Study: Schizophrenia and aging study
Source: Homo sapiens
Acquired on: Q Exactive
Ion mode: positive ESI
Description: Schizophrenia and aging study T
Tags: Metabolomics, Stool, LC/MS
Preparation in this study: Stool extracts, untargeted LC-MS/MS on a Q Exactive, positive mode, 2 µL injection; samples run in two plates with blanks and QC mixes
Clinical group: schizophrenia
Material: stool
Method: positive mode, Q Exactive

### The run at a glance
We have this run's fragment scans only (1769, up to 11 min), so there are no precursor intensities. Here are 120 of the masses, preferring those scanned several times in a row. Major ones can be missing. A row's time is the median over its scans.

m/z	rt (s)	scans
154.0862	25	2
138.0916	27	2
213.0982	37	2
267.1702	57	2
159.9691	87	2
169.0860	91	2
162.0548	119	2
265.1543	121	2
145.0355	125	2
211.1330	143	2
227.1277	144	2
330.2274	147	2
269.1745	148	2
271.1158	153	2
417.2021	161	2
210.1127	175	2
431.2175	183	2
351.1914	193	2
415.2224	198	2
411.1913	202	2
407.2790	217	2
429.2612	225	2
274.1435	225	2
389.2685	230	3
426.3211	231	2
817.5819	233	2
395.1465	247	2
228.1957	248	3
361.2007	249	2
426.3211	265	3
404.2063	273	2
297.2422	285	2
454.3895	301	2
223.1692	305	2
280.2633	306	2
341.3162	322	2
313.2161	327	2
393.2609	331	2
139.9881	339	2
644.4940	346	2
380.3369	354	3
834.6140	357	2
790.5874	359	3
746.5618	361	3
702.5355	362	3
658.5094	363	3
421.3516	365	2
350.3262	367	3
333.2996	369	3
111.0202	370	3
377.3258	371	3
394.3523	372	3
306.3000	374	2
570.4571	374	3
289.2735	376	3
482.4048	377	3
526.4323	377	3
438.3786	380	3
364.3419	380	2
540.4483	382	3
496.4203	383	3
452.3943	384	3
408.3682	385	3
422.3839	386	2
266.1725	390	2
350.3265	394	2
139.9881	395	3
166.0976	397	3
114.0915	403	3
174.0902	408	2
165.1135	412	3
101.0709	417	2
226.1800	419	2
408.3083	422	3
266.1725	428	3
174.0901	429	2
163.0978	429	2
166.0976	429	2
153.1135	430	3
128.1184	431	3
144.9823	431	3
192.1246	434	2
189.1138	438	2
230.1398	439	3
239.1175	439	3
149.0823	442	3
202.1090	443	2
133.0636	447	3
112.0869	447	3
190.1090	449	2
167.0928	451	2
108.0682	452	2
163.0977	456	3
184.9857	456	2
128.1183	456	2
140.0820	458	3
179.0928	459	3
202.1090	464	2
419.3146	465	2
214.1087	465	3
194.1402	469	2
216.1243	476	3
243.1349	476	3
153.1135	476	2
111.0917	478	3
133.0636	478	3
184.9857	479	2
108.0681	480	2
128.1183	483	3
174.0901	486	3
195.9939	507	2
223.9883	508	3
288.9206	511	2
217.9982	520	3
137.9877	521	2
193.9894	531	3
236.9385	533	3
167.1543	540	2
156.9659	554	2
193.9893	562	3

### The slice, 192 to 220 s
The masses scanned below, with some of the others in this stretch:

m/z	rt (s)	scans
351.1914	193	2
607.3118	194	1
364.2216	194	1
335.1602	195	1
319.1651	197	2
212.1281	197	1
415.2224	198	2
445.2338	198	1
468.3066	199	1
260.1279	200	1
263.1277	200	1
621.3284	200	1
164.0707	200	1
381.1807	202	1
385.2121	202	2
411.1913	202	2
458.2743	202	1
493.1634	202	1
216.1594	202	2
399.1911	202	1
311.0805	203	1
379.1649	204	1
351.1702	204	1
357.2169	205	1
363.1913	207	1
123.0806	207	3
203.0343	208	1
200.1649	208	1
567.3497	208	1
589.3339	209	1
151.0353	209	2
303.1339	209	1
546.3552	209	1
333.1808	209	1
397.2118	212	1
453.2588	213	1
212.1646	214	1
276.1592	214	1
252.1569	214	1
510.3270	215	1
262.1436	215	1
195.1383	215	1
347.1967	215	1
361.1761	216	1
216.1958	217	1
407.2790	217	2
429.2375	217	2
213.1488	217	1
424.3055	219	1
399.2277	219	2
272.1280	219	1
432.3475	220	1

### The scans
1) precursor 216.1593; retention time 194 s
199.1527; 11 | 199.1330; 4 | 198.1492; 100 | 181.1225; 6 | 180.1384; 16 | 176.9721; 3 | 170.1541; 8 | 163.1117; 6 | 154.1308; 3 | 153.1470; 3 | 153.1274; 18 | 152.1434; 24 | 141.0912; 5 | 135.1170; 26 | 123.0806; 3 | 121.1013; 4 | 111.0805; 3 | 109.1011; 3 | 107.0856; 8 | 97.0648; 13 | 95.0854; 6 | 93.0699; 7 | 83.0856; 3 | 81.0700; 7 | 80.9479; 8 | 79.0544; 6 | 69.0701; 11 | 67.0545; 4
Ion C11H22NO3+, likely [M+H]+ of C11H21NO3; structure open. (p = 0.98).
Fragment ions: 69.0701 C5H9+; 79.0544 C6H7+; 81.0700 C6H9+; 93.0699 C7H9+; 95.0854 C7H11+; 97.0648 C6H9O+; 107.0856 C8H11+; 121.1013 C9H13+; 135.1170 C10H15+; 141.0912 C8H13O2+; 152.1434 C10H18N+; 153.1274 C10H17O+; 163.1117 C11H15O+; 170.1541 C10H20NO+; 180.1384 C11H18NO+; 181.1225 C11H17O2+; 198.1492 C11H20NO2+; 199.1330 C11H19O3+
Possible structures for C11H21NO3 [M+H]+ (probability): 19% 11-amino-11-oxoundecanoic acid, NC(=O)CCCCCCCCCC(=O)O (in silico); 3% 11-amino-2-oxoundecanoic acid, NCCCCCCCCCC(=O)C(=O)O; 78% not listed

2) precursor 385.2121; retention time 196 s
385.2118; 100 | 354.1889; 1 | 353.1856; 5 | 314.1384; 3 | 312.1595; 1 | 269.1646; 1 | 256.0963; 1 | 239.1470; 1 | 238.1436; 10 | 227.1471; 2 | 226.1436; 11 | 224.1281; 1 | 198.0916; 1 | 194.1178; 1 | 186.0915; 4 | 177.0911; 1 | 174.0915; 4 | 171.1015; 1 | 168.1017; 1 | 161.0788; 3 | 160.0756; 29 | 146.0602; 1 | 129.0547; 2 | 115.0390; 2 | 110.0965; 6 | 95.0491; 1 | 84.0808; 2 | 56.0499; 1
Composition C22H29N2O4+; not identified further. (p = 1.00). Likely class: Corynanthean-type alkaloids.
Fragment ions: 84.0808 C5H10N+; 110.0965 C7H12N+; 115.0390 C5H7O3+; 129.0547 C6H9O3+; 146.0602 C9H8NO+; 160.0756 C10H10NO+; 168.1017 C9H14NO2+; 174.0915 C11H12NO+; 177.0911 C11H13O2+; 186.0915 C12H12NO+; 194.1178 C11H16NO2+; 226.1436 C12H20NO3+; 238.1436 C13H20NO3+; 314.1384 C18H20NO4+; 353.1856 C21H25N2O3+; 385.2118 C22H29N2O4+ (precursor)

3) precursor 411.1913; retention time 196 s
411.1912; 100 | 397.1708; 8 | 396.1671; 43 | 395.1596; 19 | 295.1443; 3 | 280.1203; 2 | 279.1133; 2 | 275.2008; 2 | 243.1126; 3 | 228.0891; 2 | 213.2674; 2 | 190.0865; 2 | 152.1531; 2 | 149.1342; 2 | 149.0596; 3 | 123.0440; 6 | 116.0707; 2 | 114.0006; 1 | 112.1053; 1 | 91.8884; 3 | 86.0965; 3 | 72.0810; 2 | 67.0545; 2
Ion C23H27N2O5+, likely [M+H]+ of C23H26N2O5; structure open. (p = 0.70).
Fragment ions: 72.0810 C4H10N+; 86.0965 C5H12N+; 116.0707 C5H10NO2+; 123.0440 C7H7O2+; 149.0596 C9H9O2+; 190.0865 C11H12NO2+; 243.1126 C14H15N2O2+; 279.1133 C17H15N2O2+; 295.1443 C18H19N2O2+; 395.1596 C22H23N2O5+; 396.1671 C22H24N2O5+•; 411.1912 C23H27N2O5+ (precursor)
Possible structures for C23H26N2O5 [M+H]+ (probability): 21% ochropposine, COC(=O)C1=COC(C)C2CN3CCC4=c5cc(OC)c(OC)cc5=NC4=C3CC12; 79% not listed

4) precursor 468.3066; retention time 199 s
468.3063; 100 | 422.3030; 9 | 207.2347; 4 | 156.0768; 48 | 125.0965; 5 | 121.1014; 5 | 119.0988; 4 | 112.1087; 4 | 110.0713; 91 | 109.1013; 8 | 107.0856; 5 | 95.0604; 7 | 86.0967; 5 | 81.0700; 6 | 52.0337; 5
Ion C24H42N3O6+, likely [M+H]+ of C24H41N3O6; structure open. (p = 0.93). Likely class: Carboxylic acids and derivatives.
Fragment ions: 81.0700 C6H9+; 86.0967 C5H12N+; 95.0604 C5H7N2+; 107.0856 C8H11+; 109.1013 C8H13+; 110.0713 C5H8N3+; 121.1014 C9H13+; 125.0965 C8H13O+; 156.0768 C6H10N3O2+; 468.3063 C24H42N3O6+ (precursor)

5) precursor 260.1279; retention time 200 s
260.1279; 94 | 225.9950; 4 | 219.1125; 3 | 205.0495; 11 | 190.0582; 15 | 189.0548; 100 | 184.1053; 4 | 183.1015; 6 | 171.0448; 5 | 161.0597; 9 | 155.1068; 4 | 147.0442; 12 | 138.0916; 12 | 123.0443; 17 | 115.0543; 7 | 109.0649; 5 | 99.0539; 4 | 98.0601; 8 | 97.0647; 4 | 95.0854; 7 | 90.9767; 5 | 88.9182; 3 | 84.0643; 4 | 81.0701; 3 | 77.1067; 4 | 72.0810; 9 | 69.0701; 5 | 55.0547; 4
Ion C15H18NO3+, likely [M+H]+ of C15H17NO3; structure open. (p = 0.94).
Fragment ions: 69.0701 C5H9+; 72.0810 C4H10N+; 95.0854 C7H11+; 97.0647 C6H9O+; 98.0601 C5H8NO+; 109.0649 C7H9O+; 115.0543 C9H7+; 123.0443 C7H7O2+; 138.0916 C8H12NO+; 147.0442 C9H7O2+; 161.0597 C10H9O2+; 171.0448 C11H7O2+; 183.1015 C10H15O3+; 189.0548 C11H9O3+; 260.1279 C15H18NO3+ (precursor)
Possible structures for C15H17NO3 [M+H]+ (probability): 17% O=C(C=CC=Cc1ccc(O)c(O)c1)N1CCCC1 (in silico); 83% not listed

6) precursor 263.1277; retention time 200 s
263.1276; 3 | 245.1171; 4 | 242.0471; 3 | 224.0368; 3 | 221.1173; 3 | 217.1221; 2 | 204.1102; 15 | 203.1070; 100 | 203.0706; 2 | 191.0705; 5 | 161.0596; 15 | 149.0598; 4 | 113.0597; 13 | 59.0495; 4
Composition C15H19O4+; not identified further. (p = 1.00).
Fragment ions: 113.0597 C6H9O2+; 149.0598 C9H9O2+; 161.0596 C10H9O2+; 191.0705 C11H11O3+; 203.1070 C13H15O2+; 245.1171 C15H17O3+; 263.1276 C15H19O4+ (precursor)

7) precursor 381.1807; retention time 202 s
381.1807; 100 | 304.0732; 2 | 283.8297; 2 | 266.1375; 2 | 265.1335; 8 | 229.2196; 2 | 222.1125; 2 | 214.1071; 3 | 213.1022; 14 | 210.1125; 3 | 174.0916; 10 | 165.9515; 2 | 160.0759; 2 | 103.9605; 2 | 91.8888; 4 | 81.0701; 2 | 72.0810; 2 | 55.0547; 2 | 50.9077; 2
Composition C22H25N2O4+; not identified further. (p = 0.94).
Fragment ions: 55.0547 C4H7+; 72.0810 C4H10N+; 81.0701 C6H9+; 160.0759 C10H10NO+; 174.0916 C11H12NO+; 210.1125 C11H16NO3+; 213.1022 C13H13N2O+; 222.1125 C12H16NO3+; 265.1335 C17H17N2O+; 381.1807 C22H25N2O4+ (precursor)

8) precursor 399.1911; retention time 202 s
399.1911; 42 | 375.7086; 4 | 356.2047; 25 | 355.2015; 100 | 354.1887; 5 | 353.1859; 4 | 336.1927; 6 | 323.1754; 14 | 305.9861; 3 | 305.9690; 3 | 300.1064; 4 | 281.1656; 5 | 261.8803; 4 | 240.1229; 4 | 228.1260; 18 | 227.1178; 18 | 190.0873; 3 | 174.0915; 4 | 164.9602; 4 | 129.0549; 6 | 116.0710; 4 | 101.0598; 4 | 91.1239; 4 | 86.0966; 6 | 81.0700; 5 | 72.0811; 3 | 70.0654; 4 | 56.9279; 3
Ion C22H27N2O5+, likely [M+H]+ of C22H26N2O5; structure open. (p = 0.73).
Fragment ions: 70.0654 C4H8N+; 81.0700 C6H9+; 86.0966 C5H12N+; 129.0549 C6H9O3+; 174.0915 C11H12NO+; 227.1178 C14H15N2O+; 228.1260 C14H16N2O+•; 281.1656 C18H21N2O+; 323.1754 C20H23N2O2+; 355.2015 C21H27N2O3+; 399.1911 C22H27N2O5+ (precursor)

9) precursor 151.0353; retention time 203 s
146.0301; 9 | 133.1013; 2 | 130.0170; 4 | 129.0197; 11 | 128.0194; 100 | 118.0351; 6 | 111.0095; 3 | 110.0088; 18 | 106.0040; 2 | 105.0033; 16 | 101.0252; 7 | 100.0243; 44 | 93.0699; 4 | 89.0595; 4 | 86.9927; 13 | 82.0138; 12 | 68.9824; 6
Reads as magnesium adduct ion (MgC5H7N2O2+). (p = 0.79)

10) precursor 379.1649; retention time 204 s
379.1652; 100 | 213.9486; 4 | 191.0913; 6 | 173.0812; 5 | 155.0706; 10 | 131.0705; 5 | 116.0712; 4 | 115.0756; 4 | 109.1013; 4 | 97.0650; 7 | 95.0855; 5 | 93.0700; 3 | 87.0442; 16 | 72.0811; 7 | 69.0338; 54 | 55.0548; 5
Best ion formula, uncertain: C22H23N2O4+. (p = 0.55).
Fragment ions: 55.0548 C4H7+; 69.0338 C4H5O+; 72.0811 C4H10N+; 87.0442 C4H7O2+; 93.0700 C7H9+; 95.0855 C7H11+; 97.0650 C6H9O+; 109.1013 C8H13+; 115.0756 C6H11O2+; 116.0712 C5H10NO2+; 131.0705 C6H11O3+; 155.0706 C8H11O3+; 173.0812 C8H13O4+; 379.1652 C22H23N2O4+ (precursor)

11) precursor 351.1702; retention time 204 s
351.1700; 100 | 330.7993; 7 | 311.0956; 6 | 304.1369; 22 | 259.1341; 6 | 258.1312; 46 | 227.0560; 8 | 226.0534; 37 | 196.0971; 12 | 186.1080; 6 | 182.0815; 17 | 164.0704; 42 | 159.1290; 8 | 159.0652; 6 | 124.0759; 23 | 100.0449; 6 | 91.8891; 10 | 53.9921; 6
Fragments with one fitting formula: 124.0759 C7H10NO+. No formula scored well. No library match.

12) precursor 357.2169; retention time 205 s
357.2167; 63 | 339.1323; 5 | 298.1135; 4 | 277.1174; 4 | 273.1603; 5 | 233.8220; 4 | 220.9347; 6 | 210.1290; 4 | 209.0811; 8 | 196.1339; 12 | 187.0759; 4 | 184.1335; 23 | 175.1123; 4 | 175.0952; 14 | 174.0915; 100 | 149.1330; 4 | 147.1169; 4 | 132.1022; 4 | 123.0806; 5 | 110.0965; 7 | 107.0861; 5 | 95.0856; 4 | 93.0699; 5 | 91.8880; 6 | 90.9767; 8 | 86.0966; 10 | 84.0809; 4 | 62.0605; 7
Best ion formula, uncertain: C21H29N2O3+. (p = 0.55).
Fragment ions: 62.0605 C2H8NO+; 84.0809 C5H10N+; 86.0966 C5H12N+; 93.0699 C7H9+; 95.0856 C7H11+; 107.0861 C8H11+; 110.0965 C7H12N+; 123.0806 C8H11O+; 132.1022 C6H14NO2+; 147.1169 C11H15+; 149.1330 C11H17+; 174.0915 C11H12NO+; 184.1335 C10H18NO2+; 187.0759 C12H11O2+; 196.1339 C11H18NO2+; 273.1603 C16H21N2O2+; 357.2167 C21H29N2O3+ (precursor)

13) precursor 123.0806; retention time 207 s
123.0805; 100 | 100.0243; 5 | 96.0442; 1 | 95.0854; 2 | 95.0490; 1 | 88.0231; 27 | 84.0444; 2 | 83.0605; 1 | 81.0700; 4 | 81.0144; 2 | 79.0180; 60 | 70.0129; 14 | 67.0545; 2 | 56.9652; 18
Composition C8H11O+; not identified further. May be an in-source fragment. (p = 1.00).
Fragment ions: 79.0180 C5H3O+; 81.0700 C6H9+; 123.0805 C8H11O+ (precursor)

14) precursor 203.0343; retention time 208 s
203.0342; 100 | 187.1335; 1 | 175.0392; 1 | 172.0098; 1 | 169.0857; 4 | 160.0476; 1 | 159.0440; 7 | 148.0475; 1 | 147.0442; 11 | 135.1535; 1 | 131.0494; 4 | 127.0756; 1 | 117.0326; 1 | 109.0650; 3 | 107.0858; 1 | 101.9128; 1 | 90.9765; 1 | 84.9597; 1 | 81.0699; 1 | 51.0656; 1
Tentatively Bergaptol, O=c1ccc2c(O)c3ccoc3cc2o1 or a related isomer (C11H6O4, [M+H]+). (p = 0.55). Likely class: Coumarins and derivatives.
Fragment ions: 117.0326 C8H5O+; 131.0494 C9H7O+; 147.0442 C9H7O2+; 159.0440 C10H7O2+; 175.0392 C10H7O3+; 203.0342 C11H7O4+ (precursor)
Possible structures for C11H6O4 [M+H]+ (probability): 33% Bergaptol, O=c1ccc2c(O)c3ccoc3cc2o1; 8% Xanthotoxol, O=c1ccc2cc3ccoc3c(O)c2o1; 5% Isobergaptol, O=c1ccc2c(O)cc3occc3c2o1; 54% not listed

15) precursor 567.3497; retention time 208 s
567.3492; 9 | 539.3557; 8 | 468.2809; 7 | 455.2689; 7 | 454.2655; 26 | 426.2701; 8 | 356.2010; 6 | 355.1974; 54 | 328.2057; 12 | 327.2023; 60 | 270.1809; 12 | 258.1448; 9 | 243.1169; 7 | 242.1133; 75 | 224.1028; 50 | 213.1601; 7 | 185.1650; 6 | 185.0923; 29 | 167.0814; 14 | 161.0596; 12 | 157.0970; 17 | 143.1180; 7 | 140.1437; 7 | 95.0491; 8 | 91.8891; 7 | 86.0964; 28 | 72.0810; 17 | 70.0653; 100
Ion C27H47N6O7+, likely [M+H]+ of C27H46N6O7; structure open. (p = 0.95). Likely class: Carboxylic acids and derivatives.
Fragment ions: 70.0653 C4H8N+; 72.0810 C4H10N+; 86.0964 C5H12N+; 95.0491 C6H7O+; 140.1437 C9H18N+; 143.1180 C7H15N2O+; 157.0970 C7H13N2O2+; 161.0596 C10H9O2+; 167.0814 C8H11N2O2+; 185.0923 C8H13N2O3+; 185.1650 C10H21N2O+; 213.1601 C11H21N2O2+; 224.1028 C10H14N3O3+; 242.1133 C10H16N3O4+; 258.1448 C11H20N3O4+; 270.1809 C13H24N3O3+; 327.2023 C15H27N4O4+; 355.1974 C16H27N4O5+; 426.2701 C20H36N5O5+; 454.2655 C21H36N5O6+; 468.2809 C22H38N5O6+; 539.3557 C26H47N6O6+; 567.3492 C27H47N6O7+ (precursor)
Possible structures for C27H46N6O7 [M+H]+ (probability): 9% Cyclo(glycylleucylvalylleucylprolylseryl), CC(C)CC1N=C(O)C(C(C)C)N=C(O)C(CC(C)C)N=C(O)CN=C(O)C(CO)N=C(O)C2CCCN2C1=O; 6% CCC(C)C1NC(=O)CNC(=O)C(CO)NC(=O)C2CCCN2C(=O)C(C(C)CC)NC(=O)C(C(C)C)NC1=O (in silico); 85% not listed

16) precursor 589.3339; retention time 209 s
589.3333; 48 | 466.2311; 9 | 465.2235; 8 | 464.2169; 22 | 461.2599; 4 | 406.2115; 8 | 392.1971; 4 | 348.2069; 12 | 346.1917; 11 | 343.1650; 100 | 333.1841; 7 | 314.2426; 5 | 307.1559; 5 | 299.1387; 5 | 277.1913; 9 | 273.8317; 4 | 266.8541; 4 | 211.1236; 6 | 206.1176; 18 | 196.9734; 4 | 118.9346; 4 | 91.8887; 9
Comes out with scan 15, and together they fit one molecule, C27H46N6O7, as [M+H]+ there and [M+Na]+ here. That would make the ion C27H46N6NaO7+.
Fragment ions: 206.1176 C12H16NO2+; 211.1236 C14H15N2+; 277.1913 C16H25N2O2+; 299.1387 C17H19N2O3+; 307.1559 C18H19N4O+; 343.1650 C19H23N2O4+; 348.2069 C22H29NaO2+•; 589.3333 C27H46N6NaO7+ (precursor)

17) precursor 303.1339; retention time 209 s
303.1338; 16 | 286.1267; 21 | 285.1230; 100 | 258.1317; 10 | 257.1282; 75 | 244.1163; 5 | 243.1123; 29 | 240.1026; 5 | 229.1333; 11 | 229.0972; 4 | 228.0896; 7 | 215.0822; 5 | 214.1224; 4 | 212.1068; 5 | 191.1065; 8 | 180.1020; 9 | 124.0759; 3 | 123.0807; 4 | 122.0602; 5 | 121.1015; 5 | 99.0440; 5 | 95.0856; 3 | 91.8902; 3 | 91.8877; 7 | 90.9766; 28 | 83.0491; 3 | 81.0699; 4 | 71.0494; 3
Composition C16H19N2O4+; not identified further. (p = 1.00).
Fragment ions: 99.0440 C5H7O2+; 121.1015 C9H13+; 122.0602 C7H8NO+; 123.0807 C8H11O+; 180.1020 C10H14NO2+; 191.1065 C12H15O2+; 212.1068 C14H14NO+; 215.0822 C12H11N2O2+; 229.0972 C13H13N2O2+; 229.1333 C14H17N2O+; 240.1026 C15H14NO2+; 243.1123 C14H15N2O2+; 257.1282 C15H17N2O2+; 285.1230 C16H17N2O3+; 303.1338 C16H19N2O4+ (precursor)

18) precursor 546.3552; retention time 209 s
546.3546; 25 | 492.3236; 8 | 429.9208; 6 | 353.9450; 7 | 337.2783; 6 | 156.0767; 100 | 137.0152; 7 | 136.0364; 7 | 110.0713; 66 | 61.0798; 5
Ion C30H48N3O6+, likely [M+H]+ of C30H47N3O6; structure open. (p = 0.97). Likely class: Steroids and steroid derivatives.
Fragment ions: 110.0713 C5H8N3+; 156.0767 C6H10N3O2+; 492.3236 C30H42N3O3+; 546.3546 C30H48N3O6+ (precursor)
Possible structures for C30H47N3O6 [M+H]+ (probability): 14% His-CA, CC(CCC(=O)NC(Cc1cnc[nH]1)C(=O)O)C1CCC2C3C(O)CC4CC(O)CCC4(C)C3CC(O)C12C; 8% His-bMCA, CC(CCC(=O)NC(Cc1cnc[nH]1)C(=O)O)C1CCC2C3C(O)C(O)C4CC(O)CCC4(C)C3CCC12C (in silico); 78% not listed

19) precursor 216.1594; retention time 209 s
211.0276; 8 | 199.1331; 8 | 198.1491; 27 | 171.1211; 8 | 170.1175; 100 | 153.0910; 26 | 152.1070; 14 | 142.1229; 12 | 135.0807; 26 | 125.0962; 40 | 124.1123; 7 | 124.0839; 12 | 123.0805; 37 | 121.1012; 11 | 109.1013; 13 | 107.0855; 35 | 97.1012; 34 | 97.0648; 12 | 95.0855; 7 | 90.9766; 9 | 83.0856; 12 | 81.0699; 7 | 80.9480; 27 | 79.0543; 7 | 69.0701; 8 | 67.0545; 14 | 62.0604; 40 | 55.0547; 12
Ion C11H22NO3+, likely [M+H]+ of C11H21NO3; structure open. (p = 0.73).
Fragment ions: 55.0547 C4H7+; 62.0604 C2H8NO+; 67.0545 C5H7+; 69.0701 C5H9+; 79.0543 C6H7+; 81.0699 C6H9+; 83.0856 C6H11+; 95.0855 C7H11+; 97.0648 C6H9O+; 97.1012 C7H13+; 107.0855 C8H11+; 109.1013 C8H13+; 121.1012 C9H13+; 123.0805 C8H11O+; 124.1123 C8H14N+; 125.0962 C8H13O+; 135.0807 C9H11O+; 142.1229 C8H16NO+; 152.1070 C9H14NO+; 153.0910 C9H13O2+; 170.1175 C9H16NO2+; 198.1491 C11H20NO2+; 199.1331 C11H19O3+
Possible structures for C11H21NO3 [M+H]+ (probability): 35% ethyl 9-amino-9-oxononanoate, CCOC(=O)CCCCCCCC(N)=O; 65% not listed

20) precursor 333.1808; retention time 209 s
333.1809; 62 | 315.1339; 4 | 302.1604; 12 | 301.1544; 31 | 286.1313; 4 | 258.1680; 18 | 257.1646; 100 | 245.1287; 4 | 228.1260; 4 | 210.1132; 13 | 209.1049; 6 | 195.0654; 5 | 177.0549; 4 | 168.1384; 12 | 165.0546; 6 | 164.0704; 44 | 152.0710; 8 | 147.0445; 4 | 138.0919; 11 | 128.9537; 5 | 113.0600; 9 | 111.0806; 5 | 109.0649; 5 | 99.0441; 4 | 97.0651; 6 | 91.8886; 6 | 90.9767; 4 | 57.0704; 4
Ion C18H25N2O4+, likely [M+H]+ of C18H24N2O4; structure open. This scan alone may not settle the call. (p = 0.91).
Fragment ions: 97.0651 C6H9O+; 109.0649 C7H9O+; 111.0806 C7H11O+; 113.0600 C6H9O2+; 138.0919 C8H12NO+; 147.0445 C9H7O2+; 152.0710 C8H10NO2+; 164.0704 C9H10NO2+; 165.0546 C9H9O3+; 168.1384 C10H18NO+; 177.0549 C10H9O3+; 195.0654 C10H11O4+; 210.1132 C11H16NO3+; 257.1646 C16H21N2O+; 301.1544 C17H21N2O3+; 333.1809 C18H25N2O4+ (precursor)

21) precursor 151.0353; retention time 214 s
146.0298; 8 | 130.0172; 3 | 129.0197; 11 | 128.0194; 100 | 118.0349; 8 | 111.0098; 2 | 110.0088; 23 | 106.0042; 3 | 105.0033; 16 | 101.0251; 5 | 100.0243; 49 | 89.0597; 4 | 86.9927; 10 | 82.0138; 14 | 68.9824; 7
Reads as magnesium adduct ion (MgC5H7N2O2+). (p = 0.79)

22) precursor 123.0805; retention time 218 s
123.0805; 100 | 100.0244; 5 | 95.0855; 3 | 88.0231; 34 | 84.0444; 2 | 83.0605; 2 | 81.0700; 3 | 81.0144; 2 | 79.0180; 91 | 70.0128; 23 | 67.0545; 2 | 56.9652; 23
Ion C8H11O+, likely [M+H]+ of C8H10O; structure open. (p = 0.99).
Fragment ions: 79.0180 C5H3O+; 123.0805 C8H11O+ (precursor)

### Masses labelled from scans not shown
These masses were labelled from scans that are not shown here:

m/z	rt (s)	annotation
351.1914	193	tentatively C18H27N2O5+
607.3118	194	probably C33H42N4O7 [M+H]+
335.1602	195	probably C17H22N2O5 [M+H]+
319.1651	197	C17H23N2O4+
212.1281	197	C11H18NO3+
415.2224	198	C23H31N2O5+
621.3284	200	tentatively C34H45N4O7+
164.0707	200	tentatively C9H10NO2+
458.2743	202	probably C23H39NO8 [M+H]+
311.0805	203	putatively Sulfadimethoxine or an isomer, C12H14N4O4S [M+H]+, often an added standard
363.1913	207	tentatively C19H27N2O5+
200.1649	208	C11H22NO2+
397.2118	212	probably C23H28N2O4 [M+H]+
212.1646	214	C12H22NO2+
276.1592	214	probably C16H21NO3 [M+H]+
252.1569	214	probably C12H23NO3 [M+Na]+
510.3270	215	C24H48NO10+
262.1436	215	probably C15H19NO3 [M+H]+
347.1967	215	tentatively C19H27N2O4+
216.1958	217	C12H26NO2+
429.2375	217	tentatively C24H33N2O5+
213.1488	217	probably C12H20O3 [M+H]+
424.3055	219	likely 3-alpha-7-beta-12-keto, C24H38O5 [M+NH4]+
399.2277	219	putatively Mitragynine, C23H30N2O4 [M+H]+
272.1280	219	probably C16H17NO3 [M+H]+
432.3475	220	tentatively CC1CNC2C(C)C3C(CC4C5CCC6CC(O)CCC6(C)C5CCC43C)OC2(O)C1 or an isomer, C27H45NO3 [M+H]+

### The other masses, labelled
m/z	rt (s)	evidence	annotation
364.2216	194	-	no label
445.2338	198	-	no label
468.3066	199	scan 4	probably C24H41N3O6 [M+H]+
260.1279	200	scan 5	probably C15H17NO3 [M+H]+
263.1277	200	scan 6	C15H19O4+
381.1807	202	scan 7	C22H25N2O4+
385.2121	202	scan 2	C22H29N2O4+
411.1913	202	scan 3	probably C23H26N2O5 [M+H]+
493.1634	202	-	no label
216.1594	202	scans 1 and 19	probably C11H21NO3 [M+H]+
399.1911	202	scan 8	probably C22H26N2O5 [M+H]+
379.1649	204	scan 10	tentatively C22H23N2O4+
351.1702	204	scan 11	no label
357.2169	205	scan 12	tentatively C21H29N2O3+
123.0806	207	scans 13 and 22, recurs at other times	probably C8H10O [M+H]+ (perhaps background, or a peak's tail)
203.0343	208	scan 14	tentatively Bergaptol or an isomer, C11H6O4 [M+H]+
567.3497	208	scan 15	probably C27H46N6O7 [M+H]+
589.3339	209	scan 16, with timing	probably [M+Na]+ of the molecule that gives 567.3497 (C27H46N6O7)
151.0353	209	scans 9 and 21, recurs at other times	probably a magnesium adduct ion (perhaps background, or a peak's tail)
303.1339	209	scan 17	C16H19N2O4+
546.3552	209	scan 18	probably C30H47N3O6 [M+H]+
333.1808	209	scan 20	probably C18H24N2O4 [M+H]+
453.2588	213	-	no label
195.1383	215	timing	probably [M+H-H2O]+ of the molecule that gives 213.1488 (C12H20O3)
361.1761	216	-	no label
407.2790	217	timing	probably [M+H]+ of the molecule that gives 424.3055 (likely 3-alpha-7-beta-12-keto)

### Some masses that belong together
- At 208 s, 2 masses probably come from one molecule, C27H46N6O7: 567.3497 [M+H]+ and 589.3339 [M+Na]+.
- At 217 s, 2 masses probably come from one molecule, C12H20O3: 213.1488 [M+H]+ and 195.1383 [M+H-H2O]+.
- At 219 s, 2 masses probably come from one molecule, likely 3-alpha-7-beta-12-keto (C24H38O5): 424.3055 [M+NH4]+ and 407.2790 [M+H]+.